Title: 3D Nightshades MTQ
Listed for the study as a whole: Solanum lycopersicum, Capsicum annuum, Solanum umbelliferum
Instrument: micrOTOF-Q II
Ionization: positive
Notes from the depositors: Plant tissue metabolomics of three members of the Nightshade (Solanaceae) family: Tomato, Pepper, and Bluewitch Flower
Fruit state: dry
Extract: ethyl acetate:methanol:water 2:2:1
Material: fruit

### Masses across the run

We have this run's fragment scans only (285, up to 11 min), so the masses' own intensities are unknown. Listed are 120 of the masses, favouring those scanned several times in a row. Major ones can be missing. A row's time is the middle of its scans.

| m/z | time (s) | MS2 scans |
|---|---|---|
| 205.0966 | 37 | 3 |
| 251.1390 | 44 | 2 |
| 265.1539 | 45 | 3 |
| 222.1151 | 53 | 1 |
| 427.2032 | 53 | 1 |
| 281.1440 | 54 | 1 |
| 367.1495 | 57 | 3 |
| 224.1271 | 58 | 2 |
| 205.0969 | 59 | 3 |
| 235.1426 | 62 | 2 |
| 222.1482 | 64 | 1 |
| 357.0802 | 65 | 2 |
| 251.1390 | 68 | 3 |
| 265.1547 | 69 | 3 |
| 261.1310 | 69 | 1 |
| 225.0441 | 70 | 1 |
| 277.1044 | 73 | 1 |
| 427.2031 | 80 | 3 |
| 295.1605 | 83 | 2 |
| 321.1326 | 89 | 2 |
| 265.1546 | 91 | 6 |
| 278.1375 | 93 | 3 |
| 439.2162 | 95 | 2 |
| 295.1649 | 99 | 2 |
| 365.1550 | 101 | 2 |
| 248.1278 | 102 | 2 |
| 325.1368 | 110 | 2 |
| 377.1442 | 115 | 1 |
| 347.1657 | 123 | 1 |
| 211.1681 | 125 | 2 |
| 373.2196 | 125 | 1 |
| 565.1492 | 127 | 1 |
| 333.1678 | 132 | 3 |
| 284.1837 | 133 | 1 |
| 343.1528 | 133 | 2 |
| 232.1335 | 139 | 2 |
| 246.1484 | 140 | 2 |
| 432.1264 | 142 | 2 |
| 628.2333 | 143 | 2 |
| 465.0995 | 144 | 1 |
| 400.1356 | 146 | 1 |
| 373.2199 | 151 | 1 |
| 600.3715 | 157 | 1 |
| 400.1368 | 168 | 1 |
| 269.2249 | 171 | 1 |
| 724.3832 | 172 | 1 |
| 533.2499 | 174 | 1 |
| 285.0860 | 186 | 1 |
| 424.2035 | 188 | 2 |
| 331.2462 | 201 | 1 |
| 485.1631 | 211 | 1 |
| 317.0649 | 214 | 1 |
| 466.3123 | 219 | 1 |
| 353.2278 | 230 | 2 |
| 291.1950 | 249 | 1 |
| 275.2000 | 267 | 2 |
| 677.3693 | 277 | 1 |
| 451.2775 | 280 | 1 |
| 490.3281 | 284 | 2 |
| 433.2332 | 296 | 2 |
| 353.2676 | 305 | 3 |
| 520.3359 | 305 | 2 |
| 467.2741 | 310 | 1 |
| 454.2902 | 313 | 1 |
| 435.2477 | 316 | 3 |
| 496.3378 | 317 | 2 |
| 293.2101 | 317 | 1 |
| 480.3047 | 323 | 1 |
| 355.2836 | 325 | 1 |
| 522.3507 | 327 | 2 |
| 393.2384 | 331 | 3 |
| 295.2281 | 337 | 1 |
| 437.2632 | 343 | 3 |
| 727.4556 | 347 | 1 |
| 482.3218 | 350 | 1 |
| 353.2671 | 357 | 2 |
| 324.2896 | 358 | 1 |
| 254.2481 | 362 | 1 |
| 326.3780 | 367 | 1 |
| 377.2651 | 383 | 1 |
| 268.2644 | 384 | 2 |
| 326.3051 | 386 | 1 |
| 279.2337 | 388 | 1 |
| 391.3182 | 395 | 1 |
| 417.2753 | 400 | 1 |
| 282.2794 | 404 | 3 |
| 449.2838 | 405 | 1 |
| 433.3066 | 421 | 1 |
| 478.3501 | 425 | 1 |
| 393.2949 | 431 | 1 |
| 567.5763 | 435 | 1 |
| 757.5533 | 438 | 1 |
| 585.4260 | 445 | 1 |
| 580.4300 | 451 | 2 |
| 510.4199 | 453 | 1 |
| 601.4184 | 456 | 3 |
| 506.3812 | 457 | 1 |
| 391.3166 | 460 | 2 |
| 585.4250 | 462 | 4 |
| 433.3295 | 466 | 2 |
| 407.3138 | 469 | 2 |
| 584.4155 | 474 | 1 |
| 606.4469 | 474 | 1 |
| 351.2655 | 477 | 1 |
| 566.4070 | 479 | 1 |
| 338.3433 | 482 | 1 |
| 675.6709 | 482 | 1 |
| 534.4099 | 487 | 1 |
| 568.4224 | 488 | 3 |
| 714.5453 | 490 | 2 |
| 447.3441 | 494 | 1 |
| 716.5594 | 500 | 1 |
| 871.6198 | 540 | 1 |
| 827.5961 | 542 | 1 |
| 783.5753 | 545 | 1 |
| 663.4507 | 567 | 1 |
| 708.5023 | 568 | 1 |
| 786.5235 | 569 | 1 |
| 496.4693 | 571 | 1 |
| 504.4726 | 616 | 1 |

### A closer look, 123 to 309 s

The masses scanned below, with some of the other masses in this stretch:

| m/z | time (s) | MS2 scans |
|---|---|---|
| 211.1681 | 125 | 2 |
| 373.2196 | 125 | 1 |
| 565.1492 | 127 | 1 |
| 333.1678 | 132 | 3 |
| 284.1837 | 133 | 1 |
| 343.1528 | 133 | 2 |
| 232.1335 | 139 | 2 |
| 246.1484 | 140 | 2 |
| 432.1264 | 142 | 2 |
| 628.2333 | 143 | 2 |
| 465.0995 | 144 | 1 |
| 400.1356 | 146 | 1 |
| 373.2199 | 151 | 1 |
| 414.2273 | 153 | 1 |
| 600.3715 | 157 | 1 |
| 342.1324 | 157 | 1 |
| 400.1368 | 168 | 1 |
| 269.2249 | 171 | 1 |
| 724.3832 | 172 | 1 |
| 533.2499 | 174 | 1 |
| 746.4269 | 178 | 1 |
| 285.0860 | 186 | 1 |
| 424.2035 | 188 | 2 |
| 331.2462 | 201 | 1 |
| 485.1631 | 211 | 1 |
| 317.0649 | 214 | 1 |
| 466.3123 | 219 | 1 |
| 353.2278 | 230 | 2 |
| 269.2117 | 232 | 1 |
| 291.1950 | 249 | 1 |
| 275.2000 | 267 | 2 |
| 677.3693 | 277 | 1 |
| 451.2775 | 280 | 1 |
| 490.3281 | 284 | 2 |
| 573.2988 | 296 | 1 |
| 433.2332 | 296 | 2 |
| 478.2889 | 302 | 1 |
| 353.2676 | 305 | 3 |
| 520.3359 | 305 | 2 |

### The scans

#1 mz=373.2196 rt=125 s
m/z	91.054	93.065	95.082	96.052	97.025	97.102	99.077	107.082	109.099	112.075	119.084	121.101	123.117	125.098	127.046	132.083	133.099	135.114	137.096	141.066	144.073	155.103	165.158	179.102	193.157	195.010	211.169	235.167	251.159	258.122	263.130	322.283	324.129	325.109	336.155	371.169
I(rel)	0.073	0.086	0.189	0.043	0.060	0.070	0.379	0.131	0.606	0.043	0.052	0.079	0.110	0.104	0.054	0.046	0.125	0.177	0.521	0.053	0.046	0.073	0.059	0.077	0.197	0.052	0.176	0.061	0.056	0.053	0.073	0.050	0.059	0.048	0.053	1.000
Best ion formula, uncertain: C19H33O7+.

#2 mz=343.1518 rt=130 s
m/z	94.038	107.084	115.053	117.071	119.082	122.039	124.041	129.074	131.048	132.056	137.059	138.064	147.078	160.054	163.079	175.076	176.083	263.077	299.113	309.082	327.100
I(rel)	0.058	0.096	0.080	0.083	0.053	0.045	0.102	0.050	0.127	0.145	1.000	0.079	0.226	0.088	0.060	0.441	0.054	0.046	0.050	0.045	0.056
Best ion formula, uncertain: C20H23O5+. A better scan would help confirm this. Estimated probability 0.76.
Peak formulas, by exact mass: m/z 107.084 C8H11+ | m/z 115.053 C9H7+ | m/z 117.071 C9H9+ | m/z 131.048 C9H7O+ | m/z 137.059 C8H9O2+ | m/z 147.078 C10H11O+ | m/z 175.076 C11H11O2+

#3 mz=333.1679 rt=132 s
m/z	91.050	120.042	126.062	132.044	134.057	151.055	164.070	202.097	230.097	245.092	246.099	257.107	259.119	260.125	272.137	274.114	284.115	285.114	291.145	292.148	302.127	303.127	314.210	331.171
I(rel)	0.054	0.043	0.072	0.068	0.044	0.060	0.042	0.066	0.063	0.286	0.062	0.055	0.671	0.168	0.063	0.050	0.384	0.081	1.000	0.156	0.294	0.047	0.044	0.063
Likely metal adduct ion. Estimated probability 0.52.

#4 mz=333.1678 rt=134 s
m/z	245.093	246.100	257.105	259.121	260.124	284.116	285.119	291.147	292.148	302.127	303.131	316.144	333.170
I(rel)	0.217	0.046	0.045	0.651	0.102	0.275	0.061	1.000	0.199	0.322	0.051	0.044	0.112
Ion C15H21N6O3+, likely [M+H]+ of C15H20N6O3; structure open. Estimated probability 0.71.
Peak formulas, by exact mass: m/z 245.093 C13H13N2O3+ (loss of C2H8N4) | m/z 246.100 C11H12N5O2+ (loss of C4H9NO) | m/z 257.105 C13H13N4O2+ (loss of C2H8N2O) | m/z 259.121 C13H15N4O2+ (loss of C2H6N2O) | m/z 284.116 C14H14N5O2+ | m/z 291.147 C14H19N4O3+ (loss of CH2N2) | m/z 302.127 C14H16N5O3+ (loss of CH5N)

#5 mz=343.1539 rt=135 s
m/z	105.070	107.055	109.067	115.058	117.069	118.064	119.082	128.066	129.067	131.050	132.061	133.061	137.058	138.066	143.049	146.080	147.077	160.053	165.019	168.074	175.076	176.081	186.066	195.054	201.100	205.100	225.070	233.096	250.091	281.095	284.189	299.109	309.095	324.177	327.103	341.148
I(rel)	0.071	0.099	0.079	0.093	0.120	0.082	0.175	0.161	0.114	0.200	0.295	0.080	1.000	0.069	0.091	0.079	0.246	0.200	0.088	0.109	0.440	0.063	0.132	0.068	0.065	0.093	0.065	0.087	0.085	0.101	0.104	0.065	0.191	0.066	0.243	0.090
Best ion formula, uncertain: C20H23O5+. Estimated probability 0.79.
Peak formulas, by exact mass: m/z 105.070 C8H9+ | m/z 117.069 C9H9+ | m/z 131.050 C9H7O+ | m/z 137.058 C8H9O2+ | m/z 143.049 C10H7O+ | m/z 165.019 C8H5O4+ | m/z 175.076 C11H11O2+ | m/z 205.100 C16H13+ | m/z 233.096 C17H13O+

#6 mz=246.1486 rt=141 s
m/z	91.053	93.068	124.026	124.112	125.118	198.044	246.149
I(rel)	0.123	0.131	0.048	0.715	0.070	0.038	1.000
Tentatively 3beta-Benzoyloxytropane, CN1C2CCC1CC(OC(=O)c1ccccc1)C2 (C15H19NO2, [M+H]+). Estimated probability 0.65. Likely class: Benzene and substituted derivatives.
Peak formulas, by exact mass: m/z 91.053 C7H7+ | m/z 93.068 C7H9+ | m/z 124.112 C8H14N+ | m/z 246.149 C15H20NO2+ precursor
Ranked candidates for C15H19NO2 [M+H]+: 0.65 3beta-Benzoyloxytropane, CN1C2CCC1CC(OC(=O)c1ccccc1)C2 | 0.35 none of these

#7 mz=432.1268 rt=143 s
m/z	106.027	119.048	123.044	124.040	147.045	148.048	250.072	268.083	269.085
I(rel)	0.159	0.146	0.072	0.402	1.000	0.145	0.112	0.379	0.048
Ion C21H22NO9+, likely [M+H]+ of C21H21NO9; structure open. Estimated probability 0.92.
Peak formulas, by exact mass: m/z 106.027 C6H4NO+ | m/z 119.048 C8H7O+ | m/z 123.044 C7H7O2+ | m/z 124.040 C6H6NO2+ | m/z 147.045 C9H7O2+ | m/z 250.072 C12H12NO5+ | m/z 268.083 C12H14NO6+
Ranked candidates for C21H21NO9 [M+H]+: 0.15 O=C(C=Cc1ccc(O)cc1)OC1OC(COC(=O)c2cccnc2)C(O)C(O)C1O (in silico) | 0.04 O=C(C=Cc1ccc(O)cc1)OCC1OC(OC(=O)c2cccnc2)C(O)C(O)C1O (in silico) | 0.81 none of these

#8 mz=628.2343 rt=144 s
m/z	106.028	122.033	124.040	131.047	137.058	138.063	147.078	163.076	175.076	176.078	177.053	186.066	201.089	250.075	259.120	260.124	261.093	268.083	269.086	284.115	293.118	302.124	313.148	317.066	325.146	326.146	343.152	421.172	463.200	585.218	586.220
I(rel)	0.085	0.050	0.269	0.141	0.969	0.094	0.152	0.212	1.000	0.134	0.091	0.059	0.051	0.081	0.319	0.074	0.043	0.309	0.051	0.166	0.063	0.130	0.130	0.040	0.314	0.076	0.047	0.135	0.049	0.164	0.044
Ion formula C32H38NO12+; adduct and structure open. Estimated probability 0.92.
Peak formulas, by exact mass: m/z 106.028 C6H4NO+ | m/z 124.040 C6H6NO2+ | m/z 131.047 C9H7O+ | m/z 137.058 C8H9O2+ | m/z 147.078 C10H11O+ | m/z 163.076 C10H11O2+ | m/z 175.076 C11H11O2+ | m/z 177.053 C10H9O3+ | m/z 201.089 C13H13O2+ | m/z 268.083 C12H14NO6+ | m/z 284.115 C13H18NO6+ | m/z 293.118 C19H17O3+ | m/z 302.124 C13H20NO7+ | m/z 313.148 C12H25O9+ | m/z 317.066 C16H13O7+ | m/z 325.146 C13H25O9+ | m/z 326.146 C12H24NO9+ | m/z 343.152 C20H23O5+ | m/z 463.200 C24H31O9+

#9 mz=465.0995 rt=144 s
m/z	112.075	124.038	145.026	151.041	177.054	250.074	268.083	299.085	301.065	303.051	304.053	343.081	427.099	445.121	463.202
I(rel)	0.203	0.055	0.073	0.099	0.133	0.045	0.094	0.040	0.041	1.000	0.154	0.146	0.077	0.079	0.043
Best ion formula, uncertain: C21H21O12+. Estimated probability 0.79.
Peak formulas, by exact mass: m/z 177.054 C10H9O3+ | m/z 303.051 C15H11O7+ | m/z 343.081 C18H15O7+

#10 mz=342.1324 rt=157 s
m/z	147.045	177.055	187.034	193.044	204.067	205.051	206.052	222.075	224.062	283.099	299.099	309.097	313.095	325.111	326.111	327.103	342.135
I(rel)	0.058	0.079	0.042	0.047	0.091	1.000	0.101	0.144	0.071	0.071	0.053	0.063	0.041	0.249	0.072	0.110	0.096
[M+H]+ of C19H19NO5, probably O=C1CC(c2ccc(O)cc2)Oc2cc(O)c(C3CCCN3)c(O)c21. Estimated probability 0.73. Likely class: Flavonoids.
Peak formulas, by exact mass: m/z 147.045 C9H7O2+ | m/z 177.055 C10H9O3+ | m/z 204.067 C11H10NO3+ | m/z 222.075 C11H12NO4+ | m/z 283.099 C17H15O4+ (loss of C2H5NO) | m/z 342.135 C19H20NO5+ precursor
Ranked candidates for C19H19NO5 [M+H]+: 0.73 O=C1CC(c2ccc(O)cc2)Oc2cc(O)c(C3CCCN3)c(O)c21 | 0.27 none of these

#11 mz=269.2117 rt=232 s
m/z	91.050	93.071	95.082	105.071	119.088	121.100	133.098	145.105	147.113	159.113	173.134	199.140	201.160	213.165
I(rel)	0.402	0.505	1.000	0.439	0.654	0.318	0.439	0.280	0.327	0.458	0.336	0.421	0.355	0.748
Best ion formula, uncertain: C16H29O3+. Some main peaks are unassigned, so the spectrum may be mixed.

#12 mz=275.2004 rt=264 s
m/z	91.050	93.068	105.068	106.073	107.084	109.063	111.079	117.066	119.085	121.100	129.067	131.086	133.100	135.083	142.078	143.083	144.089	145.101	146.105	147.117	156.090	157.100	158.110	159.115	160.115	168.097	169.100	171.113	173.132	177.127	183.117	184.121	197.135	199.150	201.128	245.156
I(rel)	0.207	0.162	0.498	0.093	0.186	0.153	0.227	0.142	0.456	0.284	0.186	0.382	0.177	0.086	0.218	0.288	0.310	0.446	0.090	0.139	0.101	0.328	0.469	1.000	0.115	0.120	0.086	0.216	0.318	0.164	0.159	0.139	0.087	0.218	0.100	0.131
Ion formula C18H27O2+; adduct and structure open. Estimated probability 0.96.
Peak formulas, by exact mass: m/z 93.068 C7H9+ | m/z 105.068 C8H9+ | m/z 107.084 C8H11+ | m/z 109.063 C7H9O+ | m/z 111.079 C7H11O+ | m/z 119.085 C9H11+ | m/z 121.100 C9H13+ | m/z 131.086 C10H11+ | m/z 133.100 C10H13+ | m/z 145.101 C11H13+ | m/z 147.117 C11H15+ | m/z 157.100 C12H13+ | m/z 159.115 C12H15+ | m/z 173.132 C13H17+ | m/z 177.127 C12H17O+ (loss of C6H10O) | m/z 199.150 C15H19+ (loss of C3H8O2) | m/z 201.128 C14H17O+ (loss of C4H10O) | m/z 245.156 C16H21O2+ (loss of C2H6)

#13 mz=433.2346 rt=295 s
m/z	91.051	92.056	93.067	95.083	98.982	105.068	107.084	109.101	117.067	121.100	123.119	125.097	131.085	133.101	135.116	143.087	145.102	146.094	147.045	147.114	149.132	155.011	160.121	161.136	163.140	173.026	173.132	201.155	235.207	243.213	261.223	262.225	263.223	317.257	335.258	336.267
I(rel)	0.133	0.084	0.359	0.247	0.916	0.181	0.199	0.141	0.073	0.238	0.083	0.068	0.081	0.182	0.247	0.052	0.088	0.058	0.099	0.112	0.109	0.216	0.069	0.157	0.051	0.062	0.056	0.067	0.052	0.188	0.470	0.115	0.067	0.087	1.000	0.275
Ion C21H38O7P+, likely [M+H]+ of C21H37O7P; structure open. Estimated probability 0.94.
Peak formulas, by exact mass: m/z 105.068 C8H9+ | m/z 107.084 C8H11+ | m/z 109.101 C8H13+ | m/z 121.100 C9H13+ | m/z 125.097 C8H13O+ | m/z 131.085 C10H11+ | m/z 133.101 C10H13+ | m/z 135.116 C10H15+ | m/z 145.102 C11H13+ | m/z 147.045 C9H7O2+ | m/z 149.132 C11H17+ | m/z 173.132 C13H17+ | m/z 235.207 C16H27O+ | m/z 243.213 C18H27+ | m/z 261.223 C18H29O+ | m/z 263.223 C14H31O4+ | m/z 335.258 C21H35O3+ (loss of H3PO4)

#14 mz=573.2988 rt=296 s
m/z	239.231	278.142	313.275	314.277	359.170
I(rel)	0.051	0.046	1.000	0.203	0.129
A weak lead: LPI 16:0, C25H49O12P, [M+H]+. Estimated probability 0.70.
Peak formulas, by exact mass: m/z 313.275 C19H37O3+

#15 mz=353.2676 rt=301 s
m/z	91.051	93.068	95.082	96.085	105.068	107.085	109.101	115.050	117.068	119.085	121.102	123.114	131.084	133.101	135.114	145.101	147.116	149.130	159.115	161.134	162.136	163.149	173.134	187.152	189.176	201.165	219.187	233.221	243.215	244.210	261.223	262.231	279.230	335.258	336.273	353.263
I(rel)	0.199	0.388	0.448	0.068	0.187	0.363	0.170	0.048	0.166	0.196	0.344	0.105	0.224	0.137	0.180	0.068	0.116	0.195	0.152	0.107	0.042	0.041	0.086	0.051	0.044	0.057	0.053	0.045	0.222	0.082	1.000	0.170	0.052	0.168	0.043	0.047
Ion C21H37O4+, likely [M+H]+ of C21H36O4; structure open. Estimated probability 0.93. Likely class: Fatty Acyls. A better scan would help confirm this.
Peak formulas, by exact mass: m/z 105.068 C8H9+ | m/z 107.085 C8H11+ | m/z 109.101 C8H13+ | m/z 117.068 C9H9+ | m/z 119.085 C9H11+ | m/z 121.102 C9H13+ | m/z 131.084 C10H11+ | m/z 133.101 C10H13+ | m/z 145.101 C11H13+ | m/z 147.116 C11H15+ | m/z 159.115 C12H15+ | m/z 161.134 C12H17+ | m/z 163.149 C12H19+ | m/z 173.134 C13H17+ | m/z 261.223 C18H29O+ (loss of C3H8O3) | m/z 279.230 C18H31O2+ (loss of C3H6O2) | m/z 335.258 C21H35O3+ (loss of H2O)

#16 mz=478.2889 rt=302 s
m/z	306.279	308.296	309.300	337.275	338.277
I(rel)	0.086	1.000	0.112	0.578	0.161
Likely the lipid LPE 18:2 (C23H44NO7P, [M+H]+). Estimated probability 0.85.
Peak formulas, by exact mass: m/z 306.279 C20H36NO+ | m/z 308.296 C20H38NO+ | m/z 337.275 C21H37O3+

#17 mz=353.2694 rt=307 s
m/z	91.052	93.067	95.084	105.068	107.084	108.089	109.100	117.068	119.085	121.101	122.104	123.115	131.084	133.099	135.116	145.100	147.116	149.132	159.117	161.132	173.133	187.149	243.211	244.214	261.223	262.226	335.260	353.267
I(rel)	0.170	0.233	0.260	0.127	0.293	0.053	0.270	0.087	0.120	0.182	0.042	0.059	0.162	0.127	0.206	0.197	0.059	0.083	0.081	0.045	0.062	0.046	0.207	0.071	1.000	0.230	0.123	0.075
Ion C21H37O4+, likely [M+H]+ of C21H36O4; structure open. Estimated probability 0.97. Likely class: Fatty Acyls.
Peak formulas, by exact mass: m/z 91.052 C7H7+ | m/z 95.084 C7H11+ | m/z 105.068 C8H9+ | m/z 107.084 C8H11+ | m/z 109.100 C8H13+ | m/z 117.068 C9H9+ | m/z 119.085 C9H11+ | m/z 121.101 C9H13+ | m/z 123.115 C9H15+ | m/z 131.084 C10H11+ | m/z 135.116 C10H15+ | m/z 145.100 C11H13+ | m/z 147.116 C11H15+ | m/z 149.132 C11H17+ | m/z 159.117 C12H15+ | m/z 161.132 C12H17+ | m/z 173.133 C13H17+ | m/z 187.149 C14H19+ | m/z 243.211 C18H27+ | m/z 261.223 C18H29O+ (loss of C3H8O3) | m/z 335.260 C21H35O3+ (loss of H2O) | m/z 353.267 C21H37O4+ precursor

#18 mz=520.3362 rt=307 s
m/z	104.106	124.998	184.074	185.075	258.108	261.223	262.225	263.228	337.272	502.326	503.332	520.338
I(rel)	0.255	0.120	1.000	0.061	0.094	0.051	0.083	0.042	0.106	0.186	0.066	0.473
A weak lead: LPC 18:2, C26H50NO7P, [M+H]+. Estimated probability 0.65.
Peak formulas, by exact mass: m/z 104.106 C5H14NO+ | m/z 124.998 C2H6O4P+ | m/z 258.108 C8H21NO6P+ | m/z 261.223 C18H29O+ | m/z 337.272 C21H37O3+ | m/z 502.326 C26H49NO6P+ (loss of H2O) | m/z 520.338 C26H51NO7P+ precursor

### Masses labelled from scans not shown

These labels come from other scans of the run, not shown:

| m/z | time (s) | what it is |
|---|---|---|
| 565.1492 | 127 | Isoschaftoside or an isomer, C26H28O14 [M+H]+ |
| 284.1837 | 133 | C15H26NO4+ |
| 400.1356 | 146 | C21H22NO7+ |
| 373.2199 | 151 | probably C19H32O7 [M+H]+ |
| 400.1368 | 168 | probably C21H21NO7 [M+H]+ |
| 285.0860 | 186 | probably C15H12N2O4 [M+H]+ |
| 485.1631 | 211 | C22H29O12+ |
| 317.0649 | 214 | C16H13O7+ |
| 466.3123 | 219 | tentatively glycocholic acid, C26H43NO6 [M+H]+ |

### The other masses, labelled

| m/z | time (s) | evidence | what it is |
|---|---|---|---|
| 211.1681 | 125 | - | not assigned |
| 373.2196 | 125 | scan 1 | tentatively C19H33O7+ |
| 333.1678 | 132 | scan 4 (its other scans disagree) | probably C15H20N6O3 [M+H]+ |
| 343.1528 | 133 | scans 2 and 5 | tentatively C20H23O5+ |
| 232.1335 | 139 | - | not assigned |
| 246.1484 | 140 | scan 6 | tentatively 3beta-Benzoyloxytropane, C15H19NO2 [M+H]+ |
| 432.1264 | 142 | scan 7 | probably C21H21NO9 [M+H]+ |
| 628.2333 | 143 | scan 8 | C32H38NO12+ |
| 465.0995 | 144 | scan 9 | tentatively C21H21O12+ |
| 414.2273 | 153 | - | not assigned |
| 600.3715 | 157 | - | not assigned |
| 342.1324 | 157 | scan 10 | likely O=C1CC(c2ccc(O)cc2)Oc2cc(O)c(C3CCCN3)c(O)c21, C19H19NO5 [M+H]+ |
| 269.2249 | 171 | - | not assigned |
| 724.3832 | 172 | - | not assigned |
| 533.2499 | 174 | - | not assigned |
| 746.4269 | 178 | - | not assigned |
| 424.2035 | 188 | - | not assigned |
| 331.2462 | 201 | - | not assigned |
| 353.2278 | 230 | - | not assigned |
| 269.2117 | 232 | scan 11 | tentatively C16H29O3+ (the spectrum may be mixed) |
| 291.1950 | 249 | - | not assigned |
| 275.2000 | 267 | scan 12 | C18H27O2+ |
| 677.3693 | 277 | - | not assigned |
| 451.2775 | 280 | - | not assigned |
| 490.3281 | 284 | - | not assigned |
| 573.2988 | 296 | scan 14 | tentatively LPI 16:0, C25H49O12P [M+H]+ |
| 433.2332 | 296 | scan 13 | probably C21H37O7P [M+H]+ |
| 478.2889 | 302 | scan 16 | likely LPE 18:2, C23H44NO7P [M+H]+ |
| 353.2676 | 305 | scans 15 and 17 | probably C21H36O4 [M+H]+ |
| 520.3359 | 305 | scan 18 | tentatively LPC 18:2, C26H50NO7P [M+H]+ |